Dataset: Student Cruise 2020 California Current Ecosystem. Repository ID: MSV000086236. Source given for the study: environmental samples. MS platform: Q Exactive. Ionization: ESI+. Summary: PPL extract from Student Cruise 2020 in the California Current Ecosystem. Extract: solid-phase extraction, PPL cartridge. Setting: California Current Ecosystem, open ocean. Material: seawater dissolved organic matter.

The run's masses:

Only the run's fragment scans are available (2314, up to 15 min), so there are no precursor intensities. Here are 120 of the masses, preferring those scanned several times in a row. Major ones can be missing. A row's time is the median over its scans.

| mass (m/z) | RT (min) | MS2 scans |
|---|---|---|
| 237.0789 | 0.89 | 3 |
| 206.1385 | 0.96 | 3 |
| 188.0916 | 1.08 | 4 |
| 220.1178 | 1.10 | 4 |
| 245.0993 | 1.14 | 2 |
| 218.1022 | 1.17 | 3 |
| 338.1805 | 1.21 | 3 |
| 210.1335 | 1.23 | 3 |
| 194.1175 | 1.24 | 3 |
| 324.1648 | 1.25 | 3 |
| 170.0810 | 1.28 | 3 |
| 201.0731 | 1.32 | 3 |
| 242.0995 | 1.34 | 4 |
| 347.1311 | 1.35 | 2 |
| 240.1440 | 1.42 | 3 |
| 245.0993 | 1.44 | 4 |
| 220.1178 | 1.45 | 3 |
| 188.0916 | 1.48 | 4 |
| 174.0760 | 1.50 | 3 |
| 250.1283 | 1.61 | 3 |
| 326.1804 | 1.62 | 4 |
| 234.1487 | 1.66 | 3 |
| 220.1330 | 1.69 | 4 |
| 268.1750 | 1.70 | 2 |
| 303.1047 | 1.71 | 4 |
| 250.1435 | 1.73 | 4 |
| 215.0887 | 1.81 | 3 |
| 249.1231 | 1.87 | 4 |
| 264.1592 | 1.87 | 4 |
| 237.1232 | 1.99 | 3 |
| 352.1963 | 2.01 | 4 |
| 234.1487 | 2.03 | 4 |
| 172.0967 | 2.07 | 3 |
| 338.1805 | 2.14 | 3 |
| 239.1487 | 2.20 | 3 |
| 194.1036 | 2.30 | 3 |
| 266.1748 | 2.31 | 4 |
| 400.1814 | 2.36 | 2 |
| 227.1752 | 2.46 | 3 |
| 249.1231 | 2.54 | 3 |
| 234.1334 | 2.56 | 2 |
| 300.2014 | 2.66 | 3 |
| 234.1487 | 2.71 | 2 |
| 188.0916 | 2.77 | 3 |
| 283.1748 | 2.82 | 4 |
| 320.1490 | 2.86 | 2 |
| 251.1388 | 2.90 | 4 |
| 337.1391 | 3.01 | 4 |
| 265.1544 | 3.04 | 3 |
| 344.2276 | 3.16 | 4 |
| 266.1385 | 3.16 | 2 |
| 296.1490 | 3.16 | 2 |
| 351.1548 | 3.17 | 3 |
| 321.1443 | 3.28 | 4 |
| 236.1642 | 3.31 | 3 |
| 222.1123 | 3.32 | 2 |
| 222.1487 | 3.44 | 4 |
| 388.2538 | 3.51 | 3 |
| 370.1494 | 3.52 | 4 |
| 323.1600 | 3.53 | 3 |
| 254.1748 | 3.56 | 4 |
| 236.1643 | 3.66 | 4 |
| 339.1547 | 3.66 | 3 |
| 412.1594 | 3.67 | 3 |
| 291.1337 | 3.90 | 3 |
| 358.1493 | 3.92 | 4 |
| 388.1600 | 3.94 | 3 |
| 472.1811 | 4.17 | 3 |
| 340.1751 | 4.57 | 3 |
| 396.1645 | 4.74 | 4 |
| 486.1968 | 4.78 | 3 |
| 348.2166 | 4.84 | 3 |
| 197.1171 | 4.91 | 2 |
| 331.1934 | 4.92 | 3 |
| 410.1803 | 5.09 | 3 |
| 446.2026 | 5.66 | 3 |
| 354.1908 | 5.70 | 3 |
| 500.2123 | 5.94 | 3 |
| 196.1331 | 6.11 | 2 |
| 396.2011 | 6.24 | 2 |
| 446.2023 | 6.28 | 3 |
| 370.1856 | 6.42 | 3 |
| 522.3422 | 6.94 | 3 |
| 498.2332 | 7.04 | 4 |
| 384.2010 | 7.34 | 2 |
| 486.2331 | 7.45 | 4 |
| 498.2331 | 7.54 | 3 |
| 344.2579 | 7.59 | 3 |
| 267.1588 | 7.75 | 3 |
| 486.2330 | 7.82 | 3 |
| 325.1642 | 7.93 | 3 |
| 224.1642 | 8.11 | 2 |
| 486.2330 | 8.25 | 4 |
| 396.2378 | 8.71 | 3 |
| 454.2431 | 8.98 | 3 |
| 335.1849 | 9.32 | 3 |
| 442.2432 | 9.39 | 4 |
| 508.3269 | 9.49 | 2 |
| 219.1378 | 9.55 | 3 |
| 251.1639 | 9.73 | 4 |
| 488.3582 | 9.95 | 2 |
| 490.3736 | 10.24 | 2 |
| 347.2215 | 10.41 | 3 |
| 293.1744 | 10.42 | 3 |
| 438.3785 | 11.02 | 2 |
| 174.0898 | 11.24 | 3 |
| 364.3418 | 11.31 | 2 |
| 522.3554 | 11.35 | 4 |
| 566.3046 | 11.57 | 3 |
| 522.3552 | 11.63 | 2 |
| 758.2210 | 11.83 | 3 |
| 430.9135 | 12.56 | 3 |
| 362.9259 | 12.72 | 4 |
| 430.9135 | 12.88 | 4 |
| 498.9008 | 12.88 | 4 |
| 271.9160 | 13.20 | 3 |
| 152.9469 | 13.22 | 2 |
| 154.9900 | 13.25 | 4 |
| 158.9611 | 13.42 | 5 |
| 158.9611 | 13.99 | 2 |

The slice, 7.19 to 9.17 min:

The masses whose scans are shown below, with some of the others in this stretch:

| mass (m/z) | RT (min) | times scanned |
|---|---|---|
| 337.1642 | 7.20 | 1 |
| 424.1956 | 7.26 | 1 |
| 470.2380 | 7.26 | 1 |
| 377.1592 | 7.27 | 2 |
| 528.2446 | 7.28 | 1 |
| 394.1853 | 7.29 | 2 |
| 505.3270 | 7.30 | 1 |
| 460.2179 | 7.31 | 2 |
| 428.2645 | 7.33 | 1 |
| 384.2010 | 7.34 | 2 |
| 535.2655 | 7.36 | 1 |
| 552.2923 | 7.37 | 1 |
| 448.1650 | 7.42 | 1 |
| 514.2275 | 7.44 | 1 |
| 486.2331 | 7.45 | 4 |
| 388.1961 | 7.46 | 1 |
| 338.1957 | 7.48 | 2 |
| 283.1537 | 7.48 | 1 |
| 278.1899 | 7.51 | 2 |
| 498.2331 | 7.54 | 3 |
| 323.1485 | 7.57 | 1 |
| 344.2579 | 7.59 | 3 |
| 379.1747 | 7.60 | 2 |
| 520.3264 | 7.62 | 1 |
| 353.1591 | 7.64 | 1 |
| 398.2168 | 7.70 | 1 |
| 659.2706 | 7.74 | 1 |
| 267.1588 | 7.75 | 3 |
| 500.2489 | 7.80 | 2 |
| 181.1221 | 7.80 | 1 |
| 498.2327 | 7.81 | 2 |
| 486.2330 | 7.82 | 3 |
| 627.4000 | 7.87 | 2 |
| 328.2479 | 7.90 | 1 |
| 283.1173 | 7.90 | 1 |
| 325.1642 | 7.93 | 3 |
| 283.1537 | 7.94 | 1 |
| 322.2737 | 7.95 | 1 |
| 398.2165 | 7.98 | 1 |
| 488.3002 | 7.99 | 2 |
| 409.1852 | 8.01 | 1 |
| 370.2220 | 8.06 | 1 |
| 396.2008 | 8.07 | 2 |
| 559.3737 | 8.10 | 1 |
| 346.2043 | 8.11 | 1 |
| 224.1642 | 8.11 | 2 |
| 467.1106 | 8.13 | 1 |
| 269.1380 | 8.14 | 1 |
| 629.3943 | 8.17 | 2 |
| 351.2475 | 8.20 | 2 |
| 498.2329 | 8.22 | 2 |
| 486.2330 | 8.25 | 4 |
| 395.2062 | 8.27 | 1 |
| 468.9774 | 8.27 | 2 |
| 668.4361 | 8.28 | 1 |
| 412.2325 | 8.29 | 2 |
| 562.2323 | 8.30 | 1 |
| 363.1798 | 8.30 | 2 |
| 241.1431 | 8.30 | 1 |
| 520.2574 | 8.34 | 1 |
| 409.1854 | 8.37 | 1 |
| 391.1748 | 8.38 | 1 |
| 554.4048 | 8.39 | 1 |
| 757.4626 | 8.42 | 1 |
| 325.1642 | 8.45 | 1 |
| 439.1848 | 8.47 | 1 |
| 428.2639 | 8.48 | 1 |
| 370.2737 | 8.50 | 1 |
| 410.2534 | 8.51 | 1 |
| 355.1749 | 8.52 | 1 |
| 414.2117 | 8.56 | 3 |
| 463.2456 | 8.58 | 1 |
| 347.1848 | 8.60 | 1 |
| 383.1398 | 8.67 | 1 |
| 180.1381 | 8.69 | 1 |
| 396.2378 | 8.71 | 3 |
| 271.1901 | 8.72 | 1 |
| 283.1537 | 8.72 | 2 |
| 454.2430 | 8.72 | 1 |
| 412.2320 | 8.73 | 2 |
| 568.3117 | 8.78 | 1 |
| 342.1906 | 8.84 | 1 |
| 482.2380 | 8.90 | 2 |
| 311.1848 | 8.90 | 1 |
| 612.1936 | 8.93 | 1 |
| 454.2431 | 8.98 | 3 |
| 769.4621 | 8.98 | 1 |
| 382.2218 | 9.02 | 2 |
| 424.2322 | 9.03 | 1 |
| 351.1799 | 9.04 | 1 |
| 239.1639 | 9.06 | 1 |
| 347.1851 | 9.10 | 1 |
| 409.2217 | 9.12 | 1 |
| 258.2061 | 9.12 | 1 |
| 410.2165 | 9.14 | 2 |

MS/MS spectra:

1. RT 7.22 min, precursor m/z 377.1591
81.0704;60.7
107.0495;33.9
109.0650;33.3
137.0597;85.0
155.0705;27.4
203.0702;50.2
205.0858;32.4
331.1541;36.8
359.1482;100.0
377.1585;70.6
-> Composition C20H25O7+; not identified further. Possibly formed in the source.
Peaks:
81.0704: C6H9+
107.0495: C7H7O+
109.0650: C7H9O+
137.0597: C8H9O2+
155.0705: C8H11O3+
203.0702: C12H11O3+ (C8H14O4 lost)
205.0858: C12H13O3+ (C8H12O4 lost)
331.1541: C19H23O5+ (CH2O2 lost)
377.1585: C20H25O7+ precursor

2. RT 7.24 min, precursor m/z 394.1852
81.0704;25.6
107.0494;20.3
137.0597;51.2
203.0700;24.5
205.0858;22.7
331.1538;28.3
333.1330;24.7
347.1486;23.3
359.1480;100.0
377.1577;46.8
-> C20H28NO7+; most likely C20H24O7 as [M+NH4]+. No structure assigned.

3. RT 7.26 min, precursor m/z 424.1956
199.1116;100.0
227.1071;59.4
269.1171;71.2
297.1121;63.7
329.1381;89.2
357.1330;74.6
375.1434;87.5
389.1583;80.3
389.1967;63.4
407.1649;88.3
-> C21H30NO8+; most likely C21H26O8 as [M+NH4]+. No structure assigned.

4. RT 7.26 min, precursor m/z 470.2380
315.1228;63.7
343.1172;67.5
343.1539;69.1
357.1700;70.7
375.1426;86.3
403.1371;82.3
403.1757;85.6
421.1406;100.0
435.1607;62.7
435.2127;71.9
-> C23H36NO9+; most likely C23H32O9 as [M+NH4]+. No structure assigned.

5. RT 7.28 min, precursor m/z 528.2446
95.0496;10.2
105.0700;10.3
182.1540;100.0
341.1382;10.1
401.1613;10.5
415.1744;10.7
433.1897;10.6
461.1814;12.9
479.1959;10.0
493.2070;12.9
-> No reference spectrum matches. Formula: undetermined. Small ions: 105.0700 C8H9+, 95.0496 C6H7O+.

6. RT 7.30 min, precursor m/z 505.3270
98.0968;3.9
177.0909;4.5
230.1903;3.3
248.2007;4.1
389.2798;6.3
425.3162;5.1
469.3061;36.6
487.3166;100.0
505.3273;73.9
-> Composition C28H45N2O6+; not identified further.
Peaks:
177.0909: C11H13O2+
248.2007: C16H26NO+
389.2798: C23H37N2O3+ (C5H8O3 lost)
425.3162: C27H41N2O2+ (CH4O4 lost)
469.3061: C28H41N2O4+ (2 H2O lost)
487.3166: C28H43N2O5+ (H2O lost)
505.3273: C28H45N2O6+ precursor

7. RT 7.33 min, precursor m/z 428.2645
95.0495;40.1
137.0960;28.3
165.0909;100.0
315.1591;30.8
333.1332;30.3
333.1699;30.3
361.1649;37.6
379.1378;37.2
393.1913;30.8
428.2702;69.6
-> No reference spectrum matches. Formula: undetermined. Small ions: 137.0960 C9H13O+, 95.0495 C6H7O+.

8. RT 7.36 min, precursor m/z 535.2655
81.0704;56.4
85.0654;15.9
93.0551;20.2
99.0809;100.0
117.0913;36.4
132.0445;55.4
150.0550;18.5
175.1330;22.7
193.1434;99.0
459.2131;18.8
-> C27H39N2O9+; most likely C27H38N2O9 as [M+H]+. No structure assigned.
Peaks:
81.0704: C6H9+
85.0654: C5H9O+
93.0551: C3H9O3+
99.0809: C6H11O+
117.0913: C6H13O2+
132.0445: C8H6NO+
150.0550: C8H8NO2+
175.1330: C9H19O3+
193.1434: C9H21O4+
459.2131: C24H31N2O7+ (C3H8O2 lost)

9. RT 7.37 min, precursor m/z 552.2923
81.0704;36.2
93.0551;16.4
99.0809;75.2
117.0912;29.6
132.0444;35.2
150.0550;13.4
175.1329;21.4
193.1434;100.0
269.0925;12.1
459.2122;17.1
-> Elutes with scan 8, and together they fit one molecule, C27H38N2O9, as [M+H]+ there and [M+NH4]+ here. So this ion is probably C27H42N3O9+.
Peaks:
81.0704: C6H9+
93.0551: C3H9O3+
99.0809: C6H11O+
117.0912: C6H13O2+
132.0444: C8H6NO+
150.0550: C8H8NO2+
175.1329: C9H19O3+
193.1434: C9H21O4+
269.0925: C15H13N2O3+

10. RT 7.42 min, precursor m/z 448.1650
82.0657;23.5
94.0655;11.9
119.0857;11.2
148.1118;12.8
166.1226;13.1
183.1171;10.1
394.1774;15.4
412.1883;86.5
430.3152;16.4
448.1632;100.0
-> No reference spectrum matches. Formula: undetermined. Small ions: 166.1226 C10H16NO+, 119.0857 C9H11+, 94.0655 C6H8N+, 82.0657 C5H8N+.

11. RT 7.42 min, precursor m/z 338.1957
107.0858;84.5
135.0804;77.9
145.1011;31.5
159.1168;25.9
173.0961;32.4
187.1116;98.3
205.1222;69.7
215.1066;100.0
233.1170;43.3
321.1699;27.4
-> Composition C18H28NO5+; not identified further.
Peaks:
107.0858: C8H11+
135.0804: C9H11O+
145.1011: C11H13+ (C7H15NO5 lost)
159.1168: C12H15+ (C6H13NO5 lost)
173.0961: C12H13O+ (C6H15NO4 lost)
187.1116: C13H15O+ (C5H13NO4 lost)
205.1222: C13H17O2+ (C5H11NO3 lost)
233.1170: C14H17O3+ (C4H11NO2 lost)
321.1699: C18H25O5+ (NH3 lost)

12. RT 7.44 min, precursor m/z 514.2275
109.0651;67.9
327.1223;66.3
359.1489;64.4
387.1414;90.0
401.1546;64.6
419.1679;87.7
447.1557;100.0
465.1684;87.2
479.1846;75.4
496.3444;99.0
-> Composition C24H36NO11+; not identified further. A better scan would help confirm this.

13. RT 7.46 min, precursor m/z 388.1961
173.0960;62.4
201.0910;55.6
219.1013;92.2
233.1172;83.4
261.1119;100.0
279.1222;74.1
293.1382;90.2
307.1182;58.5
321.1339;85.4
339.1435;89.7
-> C18H30NO8+; most likely C18H26O8 as [M+NH4]+. No structure assigned.
Peaks:
173.0960: C12H13O+
201.0910: C13H13O2+
261.1119: C15H17O4+
293.1382: C16H21O5+
307.1182: C16H19O6+
321.1339: C17H21O6+

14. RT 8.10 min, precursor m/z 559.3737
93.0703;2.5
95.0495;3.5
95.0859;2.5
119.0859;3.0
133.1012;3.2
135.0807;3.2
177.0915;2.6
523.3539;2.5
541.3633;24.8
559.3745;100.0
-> Tentative composition C32H51N2O6+.
Peaks:
93.0703: C7H9+
95.0495: C6H7O+
95.0859: C7H11+
119.0859: C9H11+
133.1012: C10H13+
135.0807: C9H11O+
177.0915: C11H13O2+
523.3539: C32H47N2O4+ (2 H2O lost)
541.3633: C32H49N2O5+ (H2O lost)
559.3745: C32H51N2O6+ precursor

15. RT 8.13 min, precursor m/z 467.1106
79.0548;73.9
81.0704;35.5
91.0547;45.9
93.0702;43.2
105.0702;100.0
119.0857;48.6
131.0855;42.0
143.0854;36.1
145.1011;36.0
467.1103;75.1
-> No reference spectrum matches. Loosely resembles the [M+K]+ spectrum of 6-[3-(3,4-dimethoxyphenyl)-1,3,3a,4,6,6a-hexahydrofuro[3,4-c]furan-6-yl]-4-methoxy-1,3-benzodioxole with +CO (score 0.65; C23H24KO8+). Formula: undetermined. Small ions: 145.1011 C11H13+, 143.0854 C11H11+, 131.0855 C10H11+, 119.0857 C9H11+, 105.0702 C8H9+, 93.0702 C7H9+, 91.0547 C7H7+, 81.0704 C6H9+, 79.0548 C6H7+. Often a marker: 91.0547 (benzyl or tropylium); isomers are possible.

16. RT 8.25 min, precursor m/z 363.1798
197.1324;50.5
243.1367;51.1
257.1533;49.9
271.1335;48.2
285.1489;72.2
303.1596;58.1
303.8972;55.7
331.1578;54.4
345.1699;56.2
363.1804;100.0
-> C20H27O6+; most likely C20H26O6 as [M+H]+. No structure assigned.
Peaks:
197.1324: C15H17+ (C5H10O6 lost)
257.1533: C17H21O2+ (C3H6O4 lost)
271.1335: C17H19O3+ (C3H8O3 lost)
285.1489: C18H21O3+ (C2H6O3 lost)
303.1596: C18H23O4+ (C2H4O2 lost)
345.1699: C20H25O5+ (H2O lost)
363.1804: C20H27O6+ precursor
Possible structures for C20H26O6 [M+H]+ (probability):
COC1CC2(C)C(=O)OC3C(O)c4c(cc(=O)oc4C(C)C)C(C)(C1)C32 (0.08)
COC1=C(C)C2CC(=O)OC3CC4CCC(O)C(=O)C4(C)C(C1=O)C32C (0.03)
not listed (0.89)

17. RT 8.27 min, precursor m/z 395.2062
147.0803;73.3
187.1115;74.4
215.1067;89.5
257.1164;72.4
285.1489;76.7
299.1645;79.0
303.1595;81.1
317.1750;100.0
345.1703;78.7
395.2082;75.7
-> C21H31O7+; most likely C21H30O7 as [M+H]+. No structure assigned.
Peaks:
147.0803: C10H11O+
187.1115: C13H15O+
215.1067: C14H15O2+ (C7H16O5 lost)
285.1489: C18H21O3+
299.1645: C19H23O3+
303.1595: C18H23O4+ (C3H8O3 lost)
317.1750: C19H25O4+ (C2H6O3 lost)
345.1703: C20H25O5+
395.2082: C21H31O7+ precursor

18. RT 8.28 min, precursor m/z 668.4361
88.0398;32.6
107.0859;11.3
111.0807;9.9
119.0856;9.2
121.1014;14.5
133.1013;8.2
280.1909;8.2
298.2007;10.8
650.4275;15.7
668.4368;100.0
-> Composition C36H62NO10+; not identified further.
Peaks:
88.0398: C3H6NO2+
107.0859: C8H11+
111.0807: C7H11O+
119.0856: C9H11+
121.1014: C9H13+
133.1013: C10H13+
280.1909: C16H26NO3+
650.4275: C36H60NO9+ (H2O lost)
668.4368: C36H62NO10+ precursor

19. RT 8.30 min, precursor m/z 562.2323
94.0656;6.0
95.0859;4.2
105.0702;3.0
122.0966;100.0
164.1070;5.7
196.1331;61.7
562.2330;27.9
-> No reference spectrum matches. Ranked ion formulas (unconfirmed): C21H40NO16+, score 0.17. Small ions: 164.1070 C10H14NO+, 122.0966 C8H12N+, 94.0656 C6H8N+.

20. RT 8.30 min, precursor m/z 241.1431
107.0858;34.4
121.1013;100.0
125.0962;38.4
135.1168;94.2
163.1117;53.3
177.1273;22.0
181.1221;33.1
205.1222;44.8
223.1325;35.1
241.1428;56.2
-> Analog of 12-hydroxyjasmonic acid (O=C(O)CC1CCC(=O)C1CC=CCCO); mass difference +14.0157, +CH2. Likely C13H20O4, observed as [M+H]+. The scaffold is a hypothesis.
Peaks:
107.0858: C8H11+ (C5H10O4 lost)
121.1013: C9H13+ (C4H8O4 lost)
135.1168: C10H15+ (C3H6O4 lost)
163.1117: C11H15O+ (C2H6O3 lost)
177.1273: C12H17O+ (CH2O2 + H2O lost)
181.1221: C11H17O2+ (C2H4O2 lost)
205.1222: C13H17O2+ (2 H2O lost)
223.1325: C13H19O3+ (H2O lost)
241.1428: C13H21O4+ precursor

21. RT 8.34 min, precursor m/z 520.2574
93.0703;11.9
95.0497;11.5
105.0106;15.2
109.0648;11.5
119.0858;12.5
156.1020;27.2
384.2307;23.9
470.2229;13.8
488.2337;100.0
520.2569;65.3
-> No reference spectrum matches. Formula: undetermined. Losses from the precursor: CH4O to 488.2337. Small ions: 156.1020 C8H14NO2+, 119.0858 C9H11+, 109.0648 C7H9O+, 95.0497 C6H7O+, 93.0703 C7H9+.

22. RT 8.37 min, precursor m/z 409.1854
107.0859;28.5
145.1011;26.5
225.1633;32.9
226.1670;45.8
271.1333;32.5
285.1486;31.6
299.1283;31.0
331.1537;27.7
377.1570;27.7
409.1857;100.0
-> Tentative composition C21H29O8+.
Peaks:
107.0859: C8H11+
145.1011: C11H13+
225.1633: C17H21+ (C4H8O8 lost)
271.1333: C17H19O3+ (C4H10O5 lost)
285.1486: C18H21O3+ (C3H8O5 lost)
299.1283: C18H19O4+
409.1857: C21H29O8+ precursor

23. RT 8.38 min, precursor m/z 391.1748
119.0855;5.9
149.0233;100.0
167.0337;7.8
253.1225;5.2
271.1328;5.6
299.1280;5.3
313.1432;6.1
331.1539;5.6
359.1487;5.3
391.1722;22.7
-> C21H27O7+; most likely C21H26O7 as [M+H]+. No structure assigned.
Peaks:
119.0855: C9H11+
149.0233: C8H5O3+
167.0337: C8H7O4+
253.1225: C17H17O2+ (C4H10O5 lost)
271.1328: C17H19O3+ (C4H8O4 lost)
299.1280: C18H19O4+ (C3H8O3 lost)
313.1432: C19H21O4+ (C2H6O3 lost)
331.1539: C19H23O5+ (C2H4O2 lost)
359.1487: C20H23O6+ (CH4O lost)
391.1722: C21H27O7+ precursor

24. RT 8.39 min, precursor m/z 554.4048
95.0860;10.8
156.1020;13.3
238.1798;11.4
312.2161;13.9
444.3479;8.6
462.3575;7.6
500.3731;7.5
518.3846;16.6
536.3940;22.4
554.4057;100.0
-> C31H56NO7+; most likely C31H55NO7 as [M+H]+. No structure assigned.
Peaks:
95.0860: C7H11+
156.1020: C8H14NO2+
238.1798: C14H24NO2+
444.3479: C28H46NO3+
462.3575: C28H48NO4+ (C3H8O3 lost)
500.3731: C31H50NO4+ (3 H2O lost)
518.3846: C31H52NO5+ (2 H2O lost)
554.4057: C31H56NO7+ precursor

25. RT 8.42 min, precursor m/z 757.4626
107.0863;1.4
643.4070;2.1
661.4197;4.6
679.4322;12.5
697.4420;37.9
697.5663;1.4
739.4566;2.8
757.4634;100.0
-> C42H65N2O10+; most likely C42H64N2O10 as [M+H]+. No structure assigned.
Peaks:
661.4197: C37H59NO9+•
679.4322: C40H59N2O7+ (C2H6O3 lost)
697.4420: C40H61N2O8+ (C2H4O2 lost)
739.4566: C42H63N2O9+ (H2O lost)
757.4634: C42H65N2O10+ precursor
Possible structures for C42H64N2O10 [M+H]+ (probability):
CNCCNCC1(O)C2OC(=O)C=C2C2C(CC3(O)C2(C)CCC2C3(O)CC3CC(C(C)C4CCCC4)CCC4C(O)CCC2(C=O)C34OC(C)=O)C1O (in silico) (0.05)
CNCCNCC1(O)C2OC(=O)C=C2C2C(CC3(OC(C)=O)C2(C)CCC2C3(O)CC3CC(C(C)C4CCCC4)CCC4C(O)CCC2(C=O)C34O)C1O (in silico) (0.03)
CNCCNCC1(O)C2OC(=O)C=C2C2C(CC3(O)C2(C)CCC2C3(O)CC3CC(C(C)C4CCCC4)CCC4C(OC(C)=O)CCC2(C=O)C34O)C1O (in silico) (0.03)
not listed (0.89)

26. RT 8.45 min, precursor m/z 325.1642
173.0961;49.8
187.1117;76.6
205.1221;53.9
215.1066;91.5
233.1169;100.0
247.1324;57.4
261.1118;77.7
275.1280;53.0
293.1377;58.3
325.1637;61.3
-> C17H25O6+; most likely C17H24O6 as [M+H]+. No structure assigned.
Peaks:
173.0961: C12H13O+ (C5H12O5 lost)
187.1117: C13H15O+ (C4H10O5 lost)
205.1221: C13H17O2+ (C4H8O4 lost)
215.1066: C14H15O2+
233.1169: C14H17O3+ (C3H8O3 lost)
261.1118: C15H17O4+
275.1280: C16H19O4+
325.1637: C17H25O6+ precursor

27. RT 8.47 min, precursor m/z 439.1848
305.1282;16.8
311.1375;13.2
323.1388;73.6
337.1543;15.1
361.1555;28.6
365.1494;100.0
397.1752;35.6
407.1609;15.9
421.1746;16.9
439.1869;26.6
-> C24H27N2O6+; most likely C24H26N2O6 as [M+H]+. No structure assigned.
Peaks:
305.1282: C19H17N2O2+ (C5H10O4 lost)
311.1375: C15H21NO6+•
323.1388: C19H19N2O3+ (C5H8O3 lost)
361.1555: C22H21N2O3+ (C2H6O3 lost)
365.1494: C21H21N2O4+ (C3H6O2 lost)
407.1609: C23H23N2O5+ (CH4O lost)
439.1869: C24H27N2O6+ precursor

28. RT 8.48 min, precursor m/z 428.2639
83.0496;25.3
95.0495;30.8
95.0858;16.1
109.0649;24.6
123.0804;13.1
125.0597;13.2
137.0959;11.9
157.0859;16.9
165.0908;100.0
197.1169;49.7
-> C22H38NO7+; most likely C22H37NO7 as [M+H]+. No structure assigned.
Peaks:
83.0496: C5H7O+
95.0495: C6H7O+
95.0858: C7H11+
109.0649: C7H9O+
123.0804: C8H11O+
125.0597: C7H9O2+
137.0959: C9H13O+
157.0859: C8H13O3+
165.0908: C10H13O2+
197.1169: C11H17O3+

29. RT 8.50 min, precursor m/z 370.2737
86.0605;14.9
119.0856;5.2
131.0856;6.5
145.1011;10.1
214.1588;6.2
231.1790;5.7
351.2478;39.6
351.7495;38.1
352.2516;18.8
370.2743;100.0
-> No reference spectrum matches. Formula: undetermined. Small ions: 145.1011 C11H13+, 131.0856 C10H11+, 119.0856 C9H11+, 86.0605 C4H8NO+.

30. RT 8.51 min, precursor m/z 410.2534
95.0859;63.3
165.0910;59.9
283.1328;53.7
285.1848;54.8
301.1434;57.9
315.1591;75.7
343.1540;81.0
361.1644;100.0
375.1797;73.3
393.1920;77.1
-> C22H36NO6+; most likely C22H32O6 as [M+NH4]+. No structure assigned.
Peaks:
95.0859: C7H11+
165.0910: C10H13O2+
285.1848: C19H25O2+
315.1591: C19H23O4+

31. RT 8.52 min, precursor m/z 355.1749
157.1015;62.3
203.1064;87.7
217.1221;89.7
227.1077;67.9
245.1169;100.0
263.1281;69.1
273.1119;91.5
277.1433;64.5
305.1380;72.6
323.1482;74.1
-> C18H27O7+; most likely C18H26O7 as [M+H]+. No structure assigned.
Peaks:
157.1015: C12H13+ (C6H14O7 lost)
203.1064: C13H15O2+ (C5H12O5 lost)
217.1221: C14H17O2+ (C4H10O5 lost)
227.1077: C15H15O2+
245.1169: C15H17O3+
263.1281: C15H19O4+ (C3H8O3 lost)
273.1119: C16H17O4+
277.1433: C16H21O4+ (C2H6O3 lost)

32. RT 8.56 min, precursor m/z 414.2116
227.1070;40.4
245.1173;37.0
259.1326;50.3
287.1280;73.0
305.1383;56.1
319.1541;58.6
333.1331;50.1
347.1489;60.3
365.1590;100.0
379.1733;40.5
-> C20H32NO8+; most likely C20H28O8 as [M+NH4]+. No structure assigned.
Peaks:
227.1070: C15H15O2+
287.1280: C17H19O4+
305.1383: C17H21O5+
319.1541: C18H23O5+
333.1331: C18H21O6+
347.1489: C19H23O6+

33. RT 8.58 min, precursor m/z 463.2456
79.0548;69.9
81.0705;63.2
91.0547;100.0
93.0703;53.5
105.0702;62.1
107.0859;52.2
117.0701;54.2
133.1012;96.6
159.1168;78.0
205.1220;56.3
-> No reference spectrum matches. Ranked ion formulas (unconfirmed): C22H40O8P+, score 0.65. If right, neutral C22H39O8P, [M+H]+. If C22H40O8P+: fragments: 205.1220 C13H17O2+, 159.1168 C12H15+, 133.1012 C10H13+, 117.0701 C9H9+, 107.0859 C8H11+, 105.0702 C8H9+, 93.0703 C7H9+, 91.0547 C7H7+, 81.0705 C6H9+, 79.0548 C6H7+.

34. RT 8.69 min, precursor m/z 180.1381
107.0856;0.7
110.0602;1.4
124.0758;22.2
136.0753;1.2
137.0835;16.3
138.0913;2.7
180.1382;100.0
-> Composition C11H18NO+; not identified further.
Peaks:
110.0602: C6H8NO+ (C5H10 lost)
124.0758: C7H10NO+ (C4H8 lost)
136.0753: C8H10NO+ (C3H8 lost)
137.0835: C8H11NO+•
138.0913: C8H12NO+ (C3H6 lost)
180.1382: C11H18NO+ precursor

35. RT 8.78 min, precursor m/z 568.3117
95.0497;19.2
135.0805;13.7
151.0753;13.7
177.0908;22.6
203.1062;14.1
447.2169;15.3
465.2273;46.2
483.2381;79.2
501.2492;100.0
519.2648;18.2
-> C29H46NO10+; most likely C29H42O10 as [M+NH4]+. No structure assigned.
Peaks:
95.0497: C6H7O+
135.0805: C9H11O+
151.0753: C9H11O2+
177.0908: C11H13O2+
203.1062: C13H15O2+
465.2273: C28H33O6+
483.2381: C28H35O7+
501.2492: C28H37O8+

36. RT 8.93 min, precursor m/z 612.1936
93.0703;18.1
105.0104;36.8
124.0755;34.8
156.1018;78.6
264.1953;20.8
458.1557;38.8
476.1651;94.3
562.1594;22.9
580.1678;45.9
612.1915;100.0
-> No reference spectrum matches. Formula: undetermined. Small ions: 156.1018 C8H14NO2+, 124.0755 C7H10NO+, 93.0703 C7H9+.

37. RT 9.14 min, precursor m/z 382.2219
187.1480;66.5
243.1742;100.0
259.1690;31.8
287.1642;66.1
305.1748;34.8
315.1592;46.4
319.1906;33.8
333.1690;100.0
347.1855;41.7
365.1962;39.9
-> C20H32NO6+; most likely C20H28O6 as [M+NH4]+. No structure assigned.
Peaks:
187.1480: C14H19+ (C6H13NO6 lost)
243.1742: C17H23O+ (C3H9NO5 lost)
259.1690: C17H23O2+ (C3H9NO4 lost)
287.1642: C18H23O3+
305.1748: C18H25O4+ (C2H7NO2 lost)
315.1592: C19H23O4+
319.1906: C19H27O4+ (CH5NO2 lost)
347.1855: C20H27O5+ (H2O + NH3 lost)
365.1962: C20H29O6+ (NH3 lost)

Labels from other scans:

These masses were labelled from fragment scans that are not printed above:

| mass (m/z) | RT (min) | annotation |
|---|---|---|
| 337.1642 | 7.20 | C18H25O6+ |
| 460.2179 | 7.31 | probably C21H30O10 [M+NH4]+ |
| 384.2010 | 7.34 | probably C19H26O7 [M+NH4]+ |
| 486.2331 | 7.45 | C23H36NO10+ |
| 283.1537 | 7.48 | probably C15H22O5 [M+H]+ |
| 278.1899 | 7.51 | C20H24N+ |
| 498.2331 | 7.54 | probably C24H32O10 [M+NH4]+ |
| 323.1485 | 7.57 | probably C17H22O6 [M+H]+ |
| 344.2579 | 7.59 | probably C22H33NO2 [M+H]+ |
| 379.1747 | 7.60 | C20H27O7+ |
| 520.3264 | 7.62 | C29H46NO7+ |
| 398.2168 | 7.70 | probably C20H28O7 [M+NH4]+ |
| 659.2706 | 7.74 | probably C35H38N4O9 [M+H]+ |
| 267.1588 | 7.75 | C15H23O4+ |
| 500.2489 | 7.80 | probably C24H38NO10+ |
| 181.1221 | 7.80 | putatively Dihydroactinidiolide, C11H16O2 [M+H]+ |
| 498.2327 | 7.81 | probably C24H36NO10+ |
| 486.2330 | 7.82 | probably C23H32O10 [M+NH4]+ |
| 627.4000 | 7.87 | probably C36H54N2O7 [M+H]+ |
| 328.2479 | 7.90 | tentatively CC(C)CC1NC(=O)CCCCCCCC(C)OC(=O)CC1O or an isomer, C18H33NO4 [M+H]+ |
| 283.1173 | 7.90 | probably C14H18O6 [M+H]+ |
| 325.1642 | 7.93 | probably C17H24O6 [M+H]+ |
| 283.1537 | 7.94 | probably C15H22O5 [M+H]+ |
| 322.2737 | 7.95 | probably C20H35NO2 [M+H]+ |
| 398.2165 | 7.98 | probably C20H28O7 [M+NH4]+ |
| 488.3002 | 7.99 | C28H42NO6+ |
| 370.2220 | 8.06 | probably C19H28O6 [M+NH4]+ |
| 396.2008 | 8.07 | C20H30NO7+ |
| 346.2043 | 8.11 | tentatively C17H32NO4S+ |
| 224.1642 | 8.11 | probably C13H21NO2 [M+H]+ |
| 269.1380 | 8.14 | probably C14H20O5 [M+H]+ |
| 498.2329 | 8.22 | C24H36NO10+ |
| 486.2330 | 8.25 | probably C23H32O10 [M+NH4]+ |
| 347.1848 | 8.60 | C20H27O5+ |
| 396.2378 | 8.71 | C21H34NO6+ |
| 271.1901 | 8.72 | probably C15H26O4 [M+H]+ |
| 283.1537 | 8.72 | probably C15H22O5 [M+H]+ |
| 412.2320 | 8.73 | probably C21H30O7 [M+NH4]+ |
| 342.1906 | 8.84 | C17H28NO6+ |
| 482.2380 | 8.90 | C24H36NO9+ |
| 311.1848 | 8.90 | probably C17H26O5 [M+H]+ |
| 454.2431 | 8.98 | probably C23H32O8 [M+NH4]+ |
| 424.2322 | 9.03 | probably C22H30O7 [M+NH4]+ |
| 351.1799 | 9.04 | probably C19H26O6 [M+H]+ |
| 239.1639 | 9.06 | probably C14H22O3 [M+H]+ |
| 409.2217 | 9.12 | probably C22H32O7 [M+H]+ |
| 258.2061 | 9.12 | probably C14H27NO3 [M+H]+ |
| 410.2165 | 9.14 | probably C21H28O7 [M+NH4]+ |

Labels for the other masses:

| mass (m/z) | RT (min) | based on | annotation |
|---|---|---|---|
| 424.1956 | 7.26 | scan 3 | probably C21H26O8 [M+NH4]+ |
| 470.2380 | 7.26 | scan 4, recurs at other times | probably C23H32O9 [M+NH4]+ (perhaps background, or a peak's tail) |
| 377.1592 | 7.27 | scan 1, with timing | probably [M+H]+ of the molecule that gives 394.1853 (C20H24O7) |
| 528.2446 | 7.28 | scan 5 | not assigned |
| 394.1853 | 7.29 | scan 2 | probably C20H24O7 [M+NH4]+ |
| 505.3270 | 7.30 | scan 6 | C28H45N2O6+ |
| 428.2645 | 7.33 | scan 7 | not assigned |
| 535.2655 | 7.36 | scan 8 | probably C27H38N2O9 [M+H]+ |
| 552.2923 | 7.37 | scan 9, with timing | probably [M+NH4]+ of the molecule that gives 535.2655 (C27H38N2O9) |
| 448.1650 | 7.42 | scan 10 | not assigned |
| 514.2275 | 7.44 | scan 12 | probably C24H36NO11+ |
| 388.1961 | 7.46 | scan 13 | probably C18H26O8 [M+NH4]+ |
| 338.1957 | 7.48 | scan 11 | C18H28NO5+ |
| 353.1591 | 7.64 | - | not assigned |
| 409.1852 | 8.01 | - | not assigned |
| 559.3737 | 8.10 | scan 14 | tentatively C32H51N2O6+ |
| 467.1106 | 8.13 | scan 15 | not assigned |
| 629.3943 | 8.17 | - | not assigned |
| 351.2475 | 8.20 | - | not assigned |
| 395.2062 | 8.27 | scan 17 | probably C21H30O7 [M+H]+ |
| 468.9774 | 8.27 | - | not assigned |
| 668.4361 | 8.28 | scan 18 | C36H62NO10+ |
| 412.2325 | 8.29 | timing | probably [M+NH4]+ of the molecule that gives 395.2062 (C21H30O7) |
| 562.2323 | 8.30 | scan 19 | not assigned |
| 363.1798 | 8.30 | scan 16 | probably C20H26O6 [M+H]+ |
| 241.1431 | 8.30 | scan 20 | probably C13H20O4 [M+H]+ |
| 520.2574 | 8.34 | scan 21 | not assigned |
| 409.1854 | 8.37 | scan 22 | tentatively C21H29O8+ |
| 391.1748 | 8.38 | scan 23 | probably C21H26O7 [M+H]+ |
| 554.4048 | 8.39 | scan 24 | probably C31H55NO7 [M+H]+ |
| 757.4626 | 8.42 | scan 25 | probably C42H64N2O10 [M+H]+ |
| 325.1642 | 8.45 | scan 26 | probably C17H24O6 [M+H]+ |
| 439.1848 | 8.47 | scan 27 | probably C24H26N2O6 [M+H]+ |
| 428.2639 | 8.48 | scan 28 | probably C22H37NO7 [M+H]+ |
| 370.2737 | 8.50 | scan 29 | not assigned |
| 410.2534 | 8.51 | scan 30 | probably C22H32O6 [M+NH4]+ |
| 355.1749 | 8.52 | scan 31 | probably C18H26O7 [M+H]+ |
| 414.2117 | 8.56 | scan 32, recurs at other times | probably C20H28O8 [M+NH4]+ (perhaps background, or a peak's tail) |
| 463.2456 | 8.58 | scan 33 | not assigned |
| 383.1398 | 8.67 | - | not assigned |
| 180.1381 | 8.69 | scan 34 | C11H18NO+ |
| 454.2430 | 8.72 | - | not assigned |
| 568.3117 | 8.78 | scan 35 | probably C29H42O10 [M+NH4]+ |
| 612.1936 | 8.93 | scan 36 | not assigned |
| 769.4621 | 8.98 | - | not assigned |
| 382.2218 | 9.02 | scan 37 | probably C20H28O6 [M+NH4]+ |
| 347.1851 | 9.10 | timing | probably [M+H-H2O]+ of the molecule that gives 382.2218 (C20H28O6) |

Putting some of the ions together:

- At 7.29 min, 2 masses probably come from one molecule, C20H24O7: 394.1853 [M+NH4]+ and 377.1592 [M+H]+.
- At 7.36 min, 2 masses probably come from one molecule, C27H38N2O9: 535.2655 [M+H]+ and 552.2923 [M+NH4]+.
- At 8.27 min, 2 masses probably come from one molecule, C21H30O7: 395.2062 [M+H]+ and 412.2325 [M+NH4]+.
- At 9.02 min, 2 masses probably come from one molecule, C20H28O6: 382.2218 [M+NH4]+ and 347.1851 [M+H-H2O]+.